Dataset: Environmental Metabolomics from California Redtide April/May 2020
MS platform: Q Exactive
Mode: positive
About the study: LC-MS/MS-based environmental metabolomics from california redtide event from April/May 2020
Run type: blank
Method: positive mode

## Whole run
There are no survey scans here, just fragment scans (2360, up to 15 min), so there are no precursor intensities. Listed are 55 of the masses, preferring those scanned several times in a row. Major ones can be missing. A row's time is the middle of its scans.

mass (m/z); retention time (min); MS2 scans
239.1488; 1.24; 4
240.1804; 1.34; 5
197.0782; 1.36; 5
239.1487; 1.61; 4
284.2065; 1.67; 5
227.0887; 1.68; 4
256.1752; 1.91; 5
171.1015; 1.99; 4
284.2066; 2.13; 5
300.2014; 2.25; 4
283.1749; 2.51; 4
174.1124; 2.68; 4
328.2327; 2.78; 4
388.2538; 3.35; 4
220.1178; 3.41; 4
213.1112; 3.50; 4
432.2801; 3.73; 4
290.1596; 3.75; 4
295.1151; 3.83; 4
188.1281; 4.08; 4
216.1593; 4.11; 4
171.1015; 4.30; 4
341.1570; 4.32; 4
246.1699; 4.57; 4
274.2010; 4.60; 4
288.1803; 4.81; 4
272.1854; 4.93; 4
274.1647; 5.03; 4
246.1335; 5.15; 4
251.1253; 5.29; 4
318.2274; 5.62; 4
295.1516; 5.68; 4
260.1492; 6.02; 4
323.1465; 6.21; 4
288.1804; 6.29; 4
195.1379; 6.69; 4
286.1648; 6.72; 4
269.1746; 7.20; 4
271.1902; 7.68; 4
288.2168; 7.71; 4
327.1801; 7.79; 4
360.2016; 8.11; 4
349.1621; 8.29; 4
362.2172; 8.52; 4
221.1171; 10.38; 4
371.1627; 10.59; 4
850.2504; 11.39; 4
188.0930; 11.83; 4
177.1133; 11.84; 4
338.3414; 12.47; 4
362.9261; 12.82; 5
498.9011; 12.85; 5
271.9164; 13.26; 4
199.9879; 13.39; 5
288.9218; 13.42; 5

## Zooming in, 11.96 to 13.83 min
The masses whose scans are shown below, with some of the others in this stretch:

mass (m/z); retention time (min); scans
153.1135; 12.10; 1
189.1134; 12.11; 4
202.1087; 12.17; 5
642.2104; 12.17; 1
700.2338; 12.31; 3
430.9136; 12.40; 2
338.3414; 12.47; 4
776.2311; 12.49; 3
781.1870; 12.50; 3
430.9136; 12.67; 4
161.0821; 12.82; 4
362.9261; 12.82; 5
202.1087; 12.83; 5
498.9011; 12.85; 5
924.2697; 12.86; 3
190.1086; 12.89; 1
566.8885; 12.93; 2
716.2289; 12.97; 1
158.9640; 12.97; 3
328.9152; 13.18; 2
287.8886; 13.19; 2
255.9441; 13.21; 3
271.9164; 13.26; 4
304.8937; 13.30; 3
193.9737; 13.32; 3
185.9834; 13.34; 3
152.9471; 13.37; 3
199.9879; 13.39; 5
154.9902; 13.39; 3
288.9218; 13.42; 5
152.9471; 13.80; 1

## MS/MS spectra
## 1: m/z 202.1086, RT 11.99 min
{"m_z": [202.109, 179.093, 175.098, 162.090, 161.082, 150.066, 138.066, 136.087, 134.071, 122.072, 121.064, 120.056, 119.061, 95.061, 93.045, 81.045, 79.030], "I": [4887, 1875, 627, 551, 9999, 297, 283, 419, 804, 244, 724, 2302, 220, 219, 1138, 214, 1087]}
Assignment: Ion formula C10H12N5+; adduct and structure open. (p = 0.99).
Fragment ions:
- 202.109 C10H12N5+ precursor
- 175.098 C9H11N4+ loss of HCN
- 161.082 C8H9N4+ loss of C2H3N
- 136.087 C7H10N3+ loss of C3H2N2
- 134.071 C7H8N3+ loss of C3H4N2
- 120.056 C6H6N3+ loss of C4H6N2
- 93.045 C5H5N2+ loss of C5H7N3
- 79.030 C4H3N2+ loss of C6H9N3

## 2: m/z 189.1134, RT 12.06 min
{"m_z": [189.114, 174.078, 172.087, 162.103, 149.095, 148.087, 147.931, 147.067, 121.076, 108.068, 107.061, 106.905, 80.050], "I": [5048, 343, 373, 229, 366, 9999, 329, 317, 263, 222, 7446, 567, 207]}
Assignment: Ion formula C10H13N4+; adduct and structure open. (p = 0.99).
Fragment ions:
- 189.114 C10H13N4+ precursor
- 148.087 C8H10N3+ loss of C2H3N
- 107.061 C6H7N2+ loss of C4H6N2

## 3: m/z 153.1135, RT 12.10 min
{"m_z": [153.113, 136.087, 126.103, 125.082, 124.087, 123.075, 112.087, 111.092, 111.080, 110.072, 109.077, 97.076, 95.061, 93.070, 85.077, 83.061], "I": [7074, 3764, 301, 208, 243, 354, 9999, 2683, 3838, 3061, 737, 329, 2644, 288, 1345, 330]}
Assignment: Ion formula C7H13N4+; adduct and structure open. (p = 1.00).
Fragment ions:
- 153.113 C7H13N4+ precursor
- 136.087 C7H10N3+ loss of NH3
- 112.087 C5H10N3+ loss of C2H3N
- 111.092 C6H11N2+ loss of CH2N2
- 110.072 C5H8N3+ loss of C2H5N
- 109.077 C6H9N2+ loss of CH4N2
- 95.061 C5H7N2+ loss of C2H6N2
- 85.077 C4H9N2+ loss of C3H4N2

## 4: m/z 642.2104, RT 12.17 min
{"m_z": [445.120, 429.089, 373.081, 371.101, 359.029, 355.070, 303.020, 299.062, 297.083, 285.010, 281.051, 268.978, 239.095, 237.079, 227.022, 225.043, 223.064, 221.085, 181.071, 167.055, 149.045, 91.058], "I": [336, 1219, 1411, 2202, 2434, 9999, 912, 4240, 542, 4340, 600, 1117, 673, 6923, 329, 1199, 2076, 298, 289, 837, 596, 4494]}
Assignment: Reads as siloxane background ion. (p = 0.95)

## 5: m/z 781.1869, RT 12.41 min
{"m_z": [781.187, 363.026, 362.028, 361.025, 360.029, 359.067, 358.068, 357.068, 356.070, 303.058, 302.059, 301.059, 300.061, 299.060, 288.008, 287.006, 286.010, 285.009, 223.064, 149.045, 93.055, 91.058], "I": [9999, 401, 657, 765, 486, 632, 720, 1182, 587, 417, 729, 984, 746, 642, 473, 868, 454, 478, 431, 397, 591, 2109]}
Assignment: Fragments with one fitting formula: 149.045 C5H9O5+, 93.055 C3H9O3+.

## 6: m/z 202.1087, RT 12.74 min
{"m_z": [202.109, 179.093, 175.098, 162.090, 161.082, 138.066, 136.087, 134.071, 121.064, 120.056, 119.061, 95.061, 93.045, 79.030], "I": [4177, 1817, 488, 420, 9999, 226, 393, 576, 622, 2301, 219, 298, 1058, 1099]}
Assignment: Ion formula C10H12N5+; adduct and structure open. (p = 0.99).
Fragment ions:
- 202.109 C10H12N5+ precursor
- 175.098 C9H11N4+ loss of HCN
- 161.082 C8H9N4+ loss of C2H3N
- 134.071 C7H8N3+ loss of C3H4N2
- 120.056 C6H6N3+ loss of C4H6N2
- 93.045 C5H5N2+ loss of C5H7N3
- 79.030 C4H3N2+ loss of C6H9N3

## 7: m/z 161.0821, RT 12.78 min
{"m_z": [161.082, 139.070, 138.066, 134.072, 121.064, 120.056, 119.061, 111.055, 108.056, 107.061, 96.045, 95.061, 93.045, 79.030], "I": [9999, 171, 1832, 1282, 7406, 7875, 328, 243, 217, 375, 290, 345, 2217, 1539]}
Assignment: Ion formula C8H9N4+; adduct and structure open. (p = 1.00).
Fragment ions:
- 161.082 C8H9N4+ precursor
- 134.072 C7H8N3+ loss of HCN
- 121.064 C6H7N3+•
- 120.056 C6H6N3+ loss of C2H3N
- 119.061 C7H7N2+ loss of CH2N2
- 107.061 C6H7N2+ loss of C2H2N2
- 95.061 C5H7N2+ loss of C3H2N2
- 93.045 C5H5N2+ loss of C3H4N2
- 79.030 C4H3N2+ loss of C4H6N2

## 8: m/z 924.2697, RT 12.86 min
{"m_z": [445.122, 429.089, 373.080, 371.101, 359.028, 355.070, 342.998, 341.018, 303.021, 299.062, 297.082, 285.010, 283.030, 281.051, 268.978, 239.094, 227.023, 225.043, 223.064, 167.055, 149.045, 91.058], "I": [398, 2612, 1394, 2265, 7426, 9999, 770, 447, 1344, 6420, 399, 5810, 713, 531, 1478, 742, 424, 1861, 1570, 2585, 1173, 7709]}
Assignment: Reads as siloxane background ion. (p = 0.95)

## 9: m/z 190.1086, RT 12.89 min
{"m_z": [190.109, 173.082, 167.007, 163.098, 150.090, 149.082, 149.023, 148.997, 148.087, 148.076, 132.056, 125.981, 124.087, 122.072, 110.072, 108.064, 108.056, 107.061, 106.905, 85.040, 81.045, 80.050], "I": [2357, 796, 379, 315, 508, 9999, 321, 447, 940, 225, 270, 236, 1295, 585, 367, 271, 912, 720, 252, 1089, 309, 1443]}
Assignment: Ion formula C9H12N5+; adduct and structure open. (p = 0.99).
Fragment ions:
- 190.109 C9H12N5+ precursor
- 173.082 C9H9N4+ loss of NH3
- 149.082 C7H9N4+ loss of C2H3N
- 148.087 C8H10N3+ loss of CH2N2
- 124.087 C6H10N3+ loss of C3H2N2
- 122.072 C6H8N3+ loss of C3H4N2
- 108.056 C5H6N3+ loss of C4H6N2
- 107.061 C6H7N2+ loss of C3H5N3
- 80.050 C5H6N+ loss of C4H6N4

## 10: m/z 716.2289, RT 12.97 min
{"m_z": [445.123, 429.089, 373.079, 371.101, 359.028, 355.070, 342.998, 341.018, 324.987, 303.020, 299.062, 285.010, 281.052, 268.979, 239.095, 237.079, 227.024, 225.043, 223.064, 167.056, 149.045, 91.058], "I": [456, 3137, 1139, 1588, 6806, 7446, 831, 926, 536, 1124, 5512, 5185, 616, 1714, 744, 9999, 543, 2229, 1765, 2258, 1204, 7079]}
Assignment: Reads as siloxane background ion. (p = 0.95)

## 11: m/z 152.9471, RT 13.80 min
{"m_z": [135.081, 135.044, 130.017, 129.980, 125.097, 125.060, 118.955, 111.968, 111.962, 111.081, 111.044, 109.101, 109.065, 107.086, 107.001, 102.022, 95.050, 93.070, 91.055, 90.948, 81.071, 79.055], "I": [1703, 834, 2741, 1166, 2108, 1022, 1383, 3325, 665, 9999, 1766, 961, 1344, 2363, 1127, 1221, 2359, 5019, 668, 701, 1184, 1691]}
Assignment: Unknown.

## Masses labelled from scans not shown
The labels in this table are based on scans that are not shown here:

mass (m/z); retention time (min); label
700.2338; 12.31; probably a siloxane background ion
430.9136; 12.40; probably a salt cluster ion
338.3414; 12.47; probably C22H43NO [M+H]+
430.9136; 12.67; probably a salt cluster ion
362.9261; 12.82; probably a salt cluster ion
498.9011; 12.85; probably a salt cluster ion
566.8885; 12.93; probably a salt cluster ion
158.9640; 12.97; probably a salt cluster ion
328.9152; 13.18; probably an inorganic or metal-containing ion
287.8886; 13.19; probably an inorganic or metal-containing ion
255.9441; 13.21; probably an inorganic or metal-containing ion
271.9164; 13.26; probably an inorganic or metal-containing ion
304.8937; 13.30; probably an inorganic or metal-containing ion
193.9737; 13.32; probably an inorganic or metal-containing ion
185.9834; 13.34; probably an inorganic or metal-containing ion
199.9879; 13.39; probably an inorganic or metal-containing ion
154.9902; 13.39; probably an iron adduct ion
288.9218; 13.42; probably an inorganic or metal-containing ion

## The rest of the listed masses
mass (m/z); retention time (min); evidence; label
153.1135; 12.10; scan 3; C7H13N4+
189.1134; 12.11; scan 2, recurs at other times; C10H13N4+ (perhaps background, or a peak's tail)
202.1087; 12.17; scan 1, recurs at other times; C10H12N5+ (perhaps background, or a peak's tail)
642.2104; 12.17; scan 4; probably a siloxane background ion
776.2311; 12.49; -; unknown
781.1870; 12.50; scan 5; unknown
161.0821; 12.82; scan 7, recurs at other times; C8H9N4+ (perhaps background, or a peak's tail)
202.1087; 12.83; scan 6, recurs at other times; C10H12N5+ (perhaps background, or a peak's tail)
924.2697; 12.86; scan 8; probably a siloxane background ion
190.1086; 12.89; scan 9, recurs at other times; C9H12N5+ (perhaps background, or a peak's tail)
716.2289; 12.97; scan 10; probably a siloxane background ion
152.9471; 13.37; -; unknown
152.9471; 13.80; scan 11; unknown